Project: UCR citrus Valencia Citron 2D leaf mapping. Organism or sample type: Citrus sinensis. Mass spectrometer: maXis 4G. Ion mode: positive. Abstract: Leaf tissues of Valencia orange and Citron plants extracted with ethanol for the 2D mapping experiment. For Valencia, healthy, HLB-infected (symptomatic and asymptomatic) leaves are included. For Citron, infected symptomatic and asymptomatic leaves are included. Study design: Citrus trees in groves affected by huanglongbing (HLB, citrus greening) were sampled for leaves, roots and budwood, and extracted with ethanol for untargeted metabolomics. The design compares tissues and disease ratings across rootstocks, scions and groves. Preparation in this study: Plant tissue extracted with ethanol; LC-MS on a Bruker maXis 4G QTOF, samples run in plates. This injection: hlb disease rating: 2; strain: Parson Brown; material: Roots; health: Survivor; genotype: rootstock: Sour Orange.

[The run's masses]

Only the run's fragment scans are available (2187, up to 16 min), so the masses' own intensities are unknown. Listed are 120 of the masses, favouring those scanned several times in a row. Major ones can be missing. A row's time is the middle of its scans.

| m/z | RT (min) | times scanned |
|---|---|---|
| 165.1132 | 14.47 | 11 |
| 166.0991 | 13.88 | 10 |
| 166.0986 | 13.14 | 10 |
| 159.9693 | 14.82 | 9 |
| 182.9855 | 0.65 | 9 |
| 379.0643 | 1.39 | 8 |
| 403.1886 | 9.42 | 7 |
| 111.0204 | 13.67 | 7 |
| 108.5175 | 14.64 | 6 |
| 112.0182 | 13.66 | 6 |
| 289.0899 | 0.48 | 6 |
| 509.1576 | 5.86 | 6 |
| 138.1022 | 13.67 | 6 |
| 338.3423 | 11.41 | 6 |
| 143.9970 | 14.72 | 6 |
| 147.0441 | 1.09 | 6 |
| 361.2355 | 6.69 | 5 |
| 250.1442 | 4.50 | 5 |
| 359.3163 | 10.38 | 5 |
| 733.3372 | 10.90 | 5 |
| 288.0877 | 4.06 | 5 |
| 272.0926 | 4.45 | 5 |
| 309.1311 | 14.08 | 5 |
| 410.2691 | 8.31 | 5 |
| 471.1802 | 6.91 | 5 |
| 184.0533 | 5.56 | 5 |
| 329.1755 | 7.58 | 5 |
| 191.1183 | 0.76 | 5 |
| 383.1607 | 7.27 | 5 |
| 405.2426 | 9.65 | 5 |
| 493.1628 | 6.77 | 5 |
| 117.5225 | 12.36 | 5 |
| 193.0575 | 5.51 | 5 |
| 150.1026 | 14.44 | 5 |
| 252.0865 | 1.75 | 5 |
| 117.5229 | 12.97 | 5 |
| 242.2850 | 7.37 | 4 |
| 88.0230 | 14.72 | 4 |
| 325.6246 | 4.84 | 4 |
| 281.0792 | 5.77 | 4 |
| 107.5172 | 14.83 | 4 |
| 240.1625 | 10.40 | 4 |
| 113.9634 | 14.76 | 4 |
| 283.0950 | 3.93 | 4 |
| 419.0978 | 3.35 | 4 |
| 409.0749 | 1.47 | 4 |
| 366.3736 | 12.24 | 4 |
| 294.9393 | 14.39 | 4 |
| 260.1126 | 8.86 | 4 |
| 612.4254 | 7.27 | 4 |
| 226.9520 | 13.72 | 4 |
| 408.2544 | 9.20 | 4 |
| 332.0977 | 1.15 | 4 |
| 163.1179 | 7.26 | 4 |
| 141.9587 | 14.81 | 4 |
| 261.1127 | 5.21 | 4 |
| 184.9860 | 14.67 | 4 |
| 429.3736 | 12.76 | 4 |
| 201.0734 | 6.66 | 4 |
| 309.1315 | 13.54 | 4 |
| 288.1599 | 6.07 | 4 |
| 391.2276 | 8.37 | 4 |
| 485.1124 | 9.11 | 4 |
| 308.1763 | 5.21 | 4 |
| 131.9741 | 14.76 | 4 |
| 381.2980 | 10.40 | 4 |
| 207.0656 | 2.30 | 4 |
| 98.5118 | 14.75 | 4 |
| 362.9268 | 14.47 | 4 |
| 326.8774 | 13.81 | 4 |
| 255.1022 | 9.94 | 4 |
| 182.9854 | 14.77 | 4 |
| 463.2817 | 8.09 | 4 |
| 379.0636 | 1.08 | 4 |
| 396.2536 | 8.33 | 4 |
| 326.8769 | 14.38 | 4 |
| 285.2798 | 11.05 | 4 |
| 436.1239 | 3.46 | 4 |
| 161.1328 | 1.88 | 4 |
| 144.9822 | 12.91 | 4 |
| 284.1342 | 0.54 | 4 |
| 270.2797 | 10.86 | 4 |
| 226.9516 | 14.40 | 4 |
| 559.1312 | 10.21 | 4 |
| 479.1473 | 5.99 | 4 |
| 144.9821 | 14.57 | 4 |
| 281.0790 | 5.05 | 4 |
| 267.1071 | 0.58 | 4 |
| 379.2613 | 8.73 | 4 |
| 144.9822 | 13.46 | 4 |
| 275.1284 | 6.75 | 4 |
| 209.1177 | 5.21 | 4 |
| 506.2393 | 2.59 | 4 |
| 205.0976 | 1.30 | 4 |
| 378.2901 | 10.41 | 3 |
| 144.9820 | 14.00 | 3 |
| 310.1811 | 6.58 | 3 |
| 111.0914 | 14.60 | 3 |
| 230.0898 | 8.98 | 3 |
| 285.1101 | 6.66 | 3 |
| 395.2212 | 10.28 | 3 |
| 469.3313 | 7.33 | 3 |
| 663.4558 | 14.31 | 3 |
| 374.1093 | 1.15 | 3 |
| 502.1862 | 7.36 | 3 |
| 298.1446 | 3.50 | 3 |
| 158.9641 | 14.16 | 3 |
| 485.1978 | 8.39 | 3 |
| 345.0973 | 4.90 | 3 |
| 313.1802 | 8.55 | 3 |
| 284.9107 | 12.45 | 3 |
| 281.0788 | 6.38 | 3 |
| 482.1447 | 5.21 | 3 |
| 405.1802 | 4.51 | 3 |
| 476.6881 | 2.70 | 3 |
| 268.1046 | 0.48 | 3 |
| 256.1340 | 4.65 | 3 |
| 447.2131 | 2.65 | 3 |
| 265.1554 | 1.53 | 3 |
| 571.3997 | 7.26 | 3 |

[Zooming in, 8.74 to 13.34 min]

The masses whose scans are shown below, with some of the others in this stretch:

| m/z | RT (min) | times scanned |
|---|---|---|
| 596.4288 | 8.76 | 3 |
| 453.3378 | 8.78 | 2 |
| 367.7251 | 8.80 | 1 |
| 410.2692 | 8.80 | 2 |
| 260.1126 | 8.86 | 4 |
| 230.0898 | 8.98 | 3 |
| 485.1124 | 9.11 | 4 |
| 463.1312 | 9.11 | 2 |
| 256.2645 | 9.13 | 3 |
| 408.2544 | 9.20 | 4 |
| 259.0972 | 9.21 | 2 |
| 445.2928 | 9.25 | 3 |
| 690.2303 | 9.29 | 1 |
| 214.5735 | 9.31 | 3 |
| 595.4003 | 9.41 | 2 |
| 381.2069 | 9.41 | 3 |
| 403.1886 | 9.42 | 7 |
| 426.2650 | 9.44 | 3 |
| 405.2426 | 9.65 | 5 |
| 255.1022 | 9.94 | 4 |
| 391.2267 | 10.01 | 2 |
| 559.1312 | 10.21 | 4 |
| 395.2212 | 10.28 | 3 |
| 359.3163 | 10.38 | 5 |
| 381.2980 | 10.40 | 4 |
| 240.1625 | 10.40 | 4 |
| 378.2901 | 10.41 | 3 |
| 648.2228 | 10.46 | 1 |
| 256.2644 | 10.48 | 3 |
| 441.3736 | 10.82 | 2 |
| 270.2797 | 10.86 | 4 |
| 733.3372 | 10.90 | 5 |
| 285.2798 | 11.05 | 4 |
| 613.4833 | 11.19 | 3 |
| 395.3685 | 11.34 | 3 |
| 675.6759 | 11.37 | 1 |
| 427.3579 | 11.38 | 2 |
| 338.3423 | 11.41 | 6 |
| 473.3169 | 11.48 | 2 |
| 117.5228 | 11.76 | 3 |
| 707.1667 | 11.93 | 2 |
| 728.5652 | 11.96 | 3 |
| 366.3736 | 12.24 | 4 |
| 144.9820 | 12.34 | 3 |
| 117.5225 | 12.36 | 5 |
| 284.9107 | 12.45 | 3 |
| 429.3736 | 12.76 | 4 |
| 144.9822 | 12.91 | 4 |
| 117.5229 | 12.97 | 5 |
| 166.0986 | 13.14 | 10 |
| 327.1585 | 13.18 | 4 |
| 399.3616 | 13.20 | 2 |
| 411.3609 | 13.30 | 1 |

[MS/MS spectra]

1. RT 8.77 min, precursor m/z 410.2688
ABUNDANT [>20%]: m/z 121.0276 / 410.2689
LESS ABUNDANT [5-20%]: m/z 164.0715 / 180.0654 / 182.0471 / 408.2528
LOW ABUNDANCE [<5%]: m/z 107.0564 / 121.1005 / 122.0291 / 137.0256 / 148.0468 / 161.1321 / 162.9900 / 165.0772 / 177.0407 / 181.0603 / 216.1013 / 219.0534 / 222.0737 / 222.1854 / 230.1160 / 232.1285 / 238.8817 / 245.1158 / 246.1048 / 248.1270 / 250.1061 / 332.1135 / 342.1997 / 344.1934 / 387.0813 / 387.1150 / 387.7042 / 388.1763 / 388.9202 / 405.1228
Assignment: Best ion formula, uncertain: C26H36NO3+. A better scan would help confirm this. Estimated probability 0.77.

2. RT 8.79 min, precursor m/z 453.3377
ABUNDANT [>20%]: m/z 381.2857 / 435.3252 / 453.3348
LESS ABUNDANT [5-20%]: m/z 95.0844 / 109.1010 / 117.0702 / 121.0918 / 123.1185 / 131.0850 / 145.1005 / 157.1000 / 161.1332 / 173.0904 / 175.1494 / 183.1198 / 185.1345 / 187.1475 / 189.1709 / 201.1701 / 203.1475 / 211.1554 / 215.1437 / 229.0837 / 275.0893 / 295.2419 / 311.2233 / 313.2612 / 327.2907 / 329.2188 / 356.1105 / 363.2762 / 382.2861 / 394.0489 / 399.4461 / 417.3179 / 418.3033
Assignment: Best ion formula, uncertain: C30H45O3+.

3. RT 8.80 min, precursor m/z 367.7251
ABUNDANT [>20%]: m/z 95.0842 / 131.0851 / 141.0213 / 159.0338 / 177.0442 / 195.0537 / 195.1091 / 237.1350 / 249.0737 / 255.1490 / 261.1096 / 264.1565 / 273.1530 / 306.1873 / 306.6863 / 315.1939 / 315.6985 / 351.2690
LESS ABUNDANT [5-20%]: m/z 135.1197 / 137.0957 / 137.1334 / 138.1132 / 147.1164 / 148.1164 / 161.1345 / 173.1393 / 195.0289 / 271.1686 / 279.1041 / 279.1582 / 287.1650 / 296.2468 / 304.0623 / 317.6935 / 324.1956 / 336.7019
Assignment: Small ions: 147.1164 C11H15+, 131.0851 C10H11+.

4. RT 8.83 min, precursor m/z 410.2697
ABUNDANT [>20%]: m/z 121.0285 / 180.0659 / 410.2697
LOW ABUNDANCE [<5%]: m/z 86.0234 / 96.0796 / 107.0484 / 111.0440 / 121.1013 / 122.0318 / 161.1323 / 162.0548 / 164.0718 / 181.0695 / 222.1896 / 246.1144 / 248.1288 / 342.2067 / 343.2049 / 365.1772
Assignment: Peaks explained: 342.2067 C21H28NO3+, 248.1288 C14H18NO3+, 180.0659 C9H10NO3+, 164.0718 C9H10NO2+, 121.0285 C7H5O2+. Best ion formula, uncertain: C26H36NO3+. Estimated probability 0.81.

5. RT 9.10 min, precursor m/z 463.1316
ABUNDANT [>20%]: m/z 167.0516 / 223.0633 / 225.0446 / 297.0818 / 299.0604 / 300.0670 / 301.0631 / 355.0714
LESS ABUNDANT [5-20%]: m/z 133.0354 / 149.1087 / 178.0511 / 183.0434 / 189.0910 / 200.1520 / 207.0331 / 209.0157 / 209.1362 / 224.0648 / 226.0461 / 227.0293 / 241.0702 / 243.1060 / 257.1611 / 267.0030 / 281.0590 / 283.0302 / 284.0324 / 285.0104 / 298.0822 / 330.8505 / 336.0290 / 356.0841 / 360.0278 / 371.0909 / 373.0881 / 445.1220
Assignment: Reads as siloxane background ion. Estimated probability 1.00.

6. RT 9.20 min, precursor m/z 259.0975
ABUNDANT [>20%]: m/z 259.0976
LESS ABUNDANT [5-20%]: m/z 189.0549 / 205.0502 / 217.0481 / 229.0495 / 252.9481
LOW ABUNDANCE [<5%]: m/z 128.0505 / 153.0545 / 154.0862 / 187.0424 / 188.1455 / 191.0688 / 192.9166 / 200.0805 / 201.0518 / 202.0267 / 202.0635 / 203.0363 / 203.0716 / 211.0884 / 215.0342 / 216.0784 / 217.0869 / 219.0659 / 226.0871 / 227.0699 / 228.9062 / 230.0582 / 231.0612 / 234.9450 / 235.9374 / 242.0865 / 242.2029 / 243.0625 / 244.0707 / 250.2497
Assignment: Ion formula C15H15O4+; adduct and structure open. Estimated probability 0.96.

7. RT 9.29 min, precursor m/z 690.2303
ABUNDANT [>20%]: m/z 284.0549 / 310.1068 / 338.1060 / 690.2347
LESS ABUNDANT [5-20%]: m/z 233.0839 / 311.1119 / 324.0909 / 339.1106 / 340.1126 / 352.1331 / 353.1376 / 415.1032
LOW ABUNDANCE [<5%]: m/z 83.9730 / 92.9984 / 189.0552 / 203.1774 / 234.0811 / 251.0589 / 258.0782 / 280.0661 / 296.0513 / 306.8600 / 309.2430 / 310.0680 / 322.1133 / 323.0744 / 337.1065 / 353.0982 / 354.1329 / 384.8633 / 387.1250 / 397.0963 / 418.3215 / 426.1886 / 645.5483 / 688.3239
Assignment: Formula candidates: C35H36N3O12+, score 0.10.

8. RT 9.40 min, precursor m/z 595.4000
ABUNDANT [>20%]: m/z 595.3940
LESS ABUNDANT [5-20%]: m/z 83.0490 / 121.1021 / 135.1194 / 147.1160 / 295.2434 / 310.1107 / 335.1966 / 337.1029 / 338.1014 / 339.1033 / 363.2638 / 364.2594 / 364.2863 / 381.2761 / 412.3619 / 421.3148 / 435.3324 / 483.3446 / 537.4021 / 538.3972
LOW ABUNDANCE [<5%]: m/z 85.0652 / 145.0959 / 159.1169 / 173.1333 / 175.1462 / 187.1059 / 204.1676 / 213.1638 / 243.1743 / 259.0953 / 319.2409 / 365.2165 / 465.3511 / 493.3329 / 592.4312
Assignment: Small ions: 173.1333 C13H17+, 159.1169 C12H15+, 85.0652 C5H9O+, 83.0490 C5H7O+.

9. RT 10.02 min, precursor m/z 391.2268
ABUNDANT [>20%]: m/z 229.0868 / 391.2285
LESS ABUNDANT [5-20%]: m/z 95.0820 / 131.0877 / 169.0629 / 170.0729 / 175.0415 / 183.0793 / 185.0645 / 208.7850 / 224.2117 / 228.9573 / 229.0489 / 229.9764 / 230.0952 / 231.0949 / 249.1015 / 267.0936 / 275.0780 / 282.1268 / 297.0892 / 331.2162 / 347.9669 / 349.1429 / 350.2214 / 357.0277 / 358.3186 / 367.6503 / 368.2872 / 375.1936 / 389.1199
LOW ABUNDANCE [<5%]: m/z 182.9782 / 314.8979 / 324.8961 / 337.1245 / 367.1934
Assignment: Best ion formula, uncertain: C26H31O3+. Estimated probability 0.58.

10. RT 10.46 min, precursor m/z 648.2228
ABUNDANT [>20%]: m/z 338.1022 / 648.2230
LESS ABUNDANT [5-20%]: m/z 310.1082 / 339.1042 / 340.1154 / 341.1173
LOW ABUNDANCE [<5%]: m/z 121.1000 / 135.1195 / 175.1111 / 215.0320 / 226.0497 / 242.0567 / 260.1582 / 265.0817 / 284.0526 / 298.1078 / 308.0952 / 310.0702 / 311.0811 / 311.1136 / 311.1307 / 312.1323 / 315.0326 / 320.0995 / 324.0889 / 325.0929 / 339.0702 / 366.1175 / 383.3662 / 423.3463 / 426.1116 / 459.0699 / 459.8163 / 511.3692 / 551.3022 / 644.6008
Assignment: Formula candidates: C30H38N3O11S+, score 0.13.

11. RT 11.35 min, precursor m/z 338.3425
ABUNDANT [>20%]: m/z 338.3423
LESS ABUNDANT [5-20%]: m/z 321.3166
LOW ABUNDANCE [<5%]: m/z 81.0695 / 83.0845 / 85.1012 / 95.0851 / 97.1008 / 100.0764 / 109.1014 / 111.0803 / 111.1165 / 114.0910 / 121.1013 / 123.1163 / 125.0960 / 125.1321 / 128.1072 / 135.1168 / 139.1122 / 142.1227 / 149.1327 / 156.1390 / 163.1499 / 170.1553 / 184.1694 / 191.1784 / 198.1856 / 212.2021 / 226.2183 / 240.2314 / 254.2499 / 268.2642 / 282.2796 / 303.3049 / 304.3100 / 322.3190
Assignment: FA 22:1 amide, C22H43NO, [M+H]+ (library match).

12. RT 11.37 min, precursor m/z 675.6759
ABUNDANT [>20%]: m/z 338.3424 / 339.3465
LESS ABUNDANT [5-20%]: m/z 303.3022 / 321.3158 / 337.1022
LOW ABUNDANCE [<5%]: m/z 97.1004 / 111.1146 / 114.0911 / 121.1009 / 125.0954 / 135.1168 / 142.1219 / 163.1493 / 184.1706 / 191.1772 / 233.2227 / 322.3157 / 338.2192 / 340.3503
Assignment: Elutes with scan 11, and the two masses fit one molecule, C22H43NO, as [M+H]+ there and [2M+H]+ here. So this ion is probably C44H87N2O2+.

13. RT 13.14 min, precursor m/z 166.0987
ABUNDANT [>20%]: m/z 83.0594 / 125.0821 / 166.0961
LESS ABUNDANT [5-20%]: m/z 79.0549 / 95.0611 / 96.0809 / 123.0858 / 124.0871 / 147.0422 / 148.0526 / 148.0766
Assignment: Neutral losses: C2H2O to 124.0871. Small ions: 124.0871 C6H10N3+, 96.0809 C6H10N+, 95.0611 C5H7N2+, 79.0549 C6H7+.

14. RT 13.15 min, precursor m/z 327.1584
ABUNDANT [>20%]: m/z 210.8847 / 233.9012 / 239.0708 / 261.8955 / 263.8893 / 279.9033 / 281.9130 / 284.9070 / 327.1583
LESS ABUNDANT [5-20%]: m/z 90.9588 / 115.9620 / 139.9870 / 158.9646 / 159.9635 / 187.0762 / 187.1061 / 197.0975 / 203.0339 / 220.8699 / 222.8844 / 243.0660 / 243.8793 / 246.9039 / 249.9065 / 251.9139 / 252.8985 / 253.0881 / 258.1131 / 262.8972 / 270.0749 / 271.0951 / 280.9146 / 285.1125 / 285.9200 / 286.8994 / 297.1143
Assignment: Neutral losses: C4H8 to 271.0951. Best ion formula, uncertain: C20H23O4+. A better scan would help confirm this. Some main peaks are unassigned, so the spectrum may be mixed.

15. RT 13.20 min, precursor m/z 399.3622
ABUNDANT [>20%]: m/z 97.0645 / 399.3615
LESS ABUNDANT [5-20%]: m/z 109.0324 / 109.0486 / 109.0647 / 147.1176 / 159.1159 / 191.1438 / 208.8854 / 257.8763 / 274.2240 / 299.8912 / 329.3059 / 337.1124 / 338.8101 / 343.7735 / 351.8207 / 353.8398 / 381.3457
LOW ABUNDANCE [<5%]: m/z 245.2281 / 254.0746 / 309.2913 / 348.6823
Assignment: Assigned ions: 191.1438 C13H19O+, 147.1176 C11H15+, 109.0647 C7H9O+, 97.0645 C6H9O+. C28H47O+; most likely C28H46O as [M+H]+. No structure assigned.

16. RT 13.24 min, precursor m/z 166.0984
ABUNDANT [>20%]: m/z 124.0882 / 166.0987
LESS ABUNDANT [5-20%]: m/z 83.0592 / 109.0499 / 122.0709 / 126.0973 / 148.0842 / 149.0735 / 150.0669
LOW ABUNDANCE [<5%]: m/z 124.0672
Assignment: Neutral losses: C2H2O to 124.0882. Best ion formula, uncertain: C8H12N3O+. A better scan would help confirm this.

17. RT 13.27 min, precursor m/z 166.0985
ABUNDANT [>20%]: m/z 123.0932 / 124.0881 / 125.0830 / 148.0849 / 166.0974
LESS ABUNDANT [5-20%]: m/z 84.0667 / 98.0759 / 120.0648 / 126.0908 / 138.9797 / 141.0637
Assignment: Neutral losses: C2H2O to 124.0881, HNCO to 123.0932. Best ion formula, uncertain: C8H12N3O+. A better scan would help confirm this.

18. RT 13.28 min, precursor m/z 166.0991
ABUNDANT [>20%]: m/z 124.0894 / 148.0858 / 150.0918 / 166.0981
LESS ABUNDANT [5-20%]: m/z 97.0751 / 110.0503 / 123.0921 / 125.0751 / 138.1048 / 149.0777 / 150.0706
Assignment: Neutral losses: CO to 138.1048, C2H2O to 124.0894, HNCO to 123.0921. Small ions: 123.0921 C7H11N2+.

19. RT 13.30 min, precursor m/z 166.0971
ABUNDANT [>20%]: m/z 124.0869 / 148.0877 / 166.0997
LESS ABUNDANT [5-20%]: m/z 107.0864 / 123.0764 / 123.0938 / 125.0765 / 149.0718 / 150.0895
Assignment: Neutral losses: C2H2O to 124.0869. Small ions: 124.0869 C6H10N3+.

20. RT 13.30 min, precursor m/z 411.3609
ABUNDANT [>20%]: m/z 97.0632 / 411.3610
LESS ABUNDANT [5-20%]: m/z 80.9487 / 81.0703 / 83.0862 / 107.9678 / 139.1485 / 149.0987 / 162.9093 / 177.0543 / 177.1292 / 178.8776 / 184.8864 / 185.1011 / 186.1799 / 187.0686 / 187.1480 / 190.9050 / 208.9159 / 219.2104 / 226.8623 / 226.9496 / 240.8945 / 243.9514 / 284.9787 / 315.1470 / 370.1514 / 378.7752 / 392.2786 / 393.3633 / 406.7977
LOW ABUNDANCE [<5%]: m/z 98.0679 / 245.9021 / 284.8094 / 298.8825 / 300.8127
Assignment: Small ions: 139.1485 C10H19+, 83.0862 C6H11+, 81.0703 C6H9+.

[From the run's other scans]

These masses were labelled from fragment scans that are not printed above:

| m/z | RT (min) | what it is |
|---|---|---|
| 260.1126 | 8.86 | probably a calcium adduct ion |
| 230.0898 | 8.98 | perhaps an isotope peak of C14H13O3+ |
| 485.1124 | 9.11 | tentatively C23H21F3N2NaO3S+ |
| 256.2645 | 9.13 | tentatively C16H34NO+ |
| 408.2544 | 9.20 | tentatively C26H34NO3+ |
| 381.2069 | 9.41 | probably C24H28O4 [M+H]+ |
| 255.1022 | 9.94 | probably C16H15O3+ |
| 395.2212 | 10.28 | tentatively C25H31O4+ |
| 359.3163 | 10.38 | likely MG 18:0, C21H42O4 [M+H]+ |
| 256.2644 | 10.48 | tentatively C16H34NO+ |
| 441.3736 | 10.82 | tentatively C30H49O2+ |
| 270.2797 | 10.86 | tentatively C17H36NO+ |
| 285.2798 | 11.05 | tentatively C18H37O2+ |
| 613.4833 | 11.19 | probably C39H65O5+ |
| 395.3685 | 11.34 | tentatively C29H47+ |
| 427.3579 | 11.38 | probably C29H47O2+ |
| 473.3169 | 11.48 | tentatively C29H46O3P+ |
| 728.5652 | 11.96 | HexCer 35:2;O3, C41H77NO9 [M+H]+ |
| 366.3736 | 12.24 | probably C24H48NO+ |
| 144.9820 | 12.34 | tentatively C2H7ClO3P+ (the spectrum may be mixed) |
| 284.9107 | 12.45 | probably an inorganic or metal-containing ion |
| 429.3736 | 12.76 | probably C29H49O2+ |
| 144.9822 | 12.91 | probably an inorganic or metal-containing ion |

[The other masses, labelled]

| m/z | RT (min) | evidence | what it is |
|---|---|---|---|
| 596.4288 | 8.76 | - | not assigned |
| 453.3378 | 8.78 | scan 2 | tentatively C30H45O3+ |
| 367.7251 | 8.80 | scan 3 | not assigned |
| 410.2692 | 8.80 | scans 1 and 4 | tentatively C26H36NO3+ |
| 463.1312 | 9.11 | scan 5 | probably a siloxane background ion |
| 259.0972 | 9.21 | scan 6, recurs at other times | C15H15O4+ (perhaps background, or a peak's tail) |
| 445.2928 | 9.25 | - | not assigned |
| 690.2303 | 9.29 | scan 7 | not assigned |
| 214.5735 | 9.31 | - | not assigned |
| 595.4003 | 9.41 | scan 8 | not assigned |
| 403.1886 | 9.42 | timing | probably [M+Na]+ of the molecule that gives 381.2069 (C24H28O4) |
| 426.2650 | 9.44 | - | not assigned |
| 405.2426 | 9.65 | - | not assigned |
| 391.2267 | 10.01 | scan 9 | tentatively C26H31O3+ |
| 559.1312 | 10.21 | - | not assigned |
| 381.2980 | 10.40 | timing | probably [M+Na]+ of the molecule that gives 359.3163 (likely MG 18:0) |
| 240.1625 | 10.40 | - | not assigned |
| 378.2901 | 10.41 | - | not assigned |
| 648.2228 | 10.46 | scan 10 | not assigned |
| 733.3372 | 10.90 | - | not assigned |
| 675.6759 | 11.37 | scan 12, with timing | probably [2M+H]+ of the molecule that gives 338.3423 (putatively FA 22:1 amide), usually a lab contaminant |
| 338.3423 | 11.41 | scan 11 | putatively FA 22:1 amide, C22H43NO [M+H]+, usually a lab contaminant |
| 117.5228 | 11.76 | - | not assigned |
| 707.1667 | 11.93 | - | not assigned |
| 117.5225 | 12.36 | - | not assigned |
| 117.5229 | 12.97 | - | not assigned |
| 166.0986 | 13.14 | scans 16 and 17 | tentatively C8H12N3O+ |
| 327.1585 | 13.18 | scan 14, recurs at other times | tentatively C20H23O4+ (the spectrum may be mixed) (perhaps background, or a peak's tail) |
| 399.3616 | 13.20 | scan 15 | probably C28H46O [M+H]+ |
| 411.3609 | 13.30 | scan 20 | not assigned |

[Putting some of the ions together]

- At 9.41 min, 2 masses probably come from one molecule, C24H28O4: 381.2069 [M+H]+ and 403.1886 [M+Na]+.
- At 10.38 min, 2 masses probably come from one molecule, likely MG 18:0 (C21H42O4): 359.3163 [M+H]+ and 381.2980 [M+Na]+.
- At 11.41 min, 2 masses probably come from one molecule, putatively FA 22:1 amide (C22H43NO), usually a lab contaminant: 338.3423 [M+H]+ and 675.6759 [2M+H]+.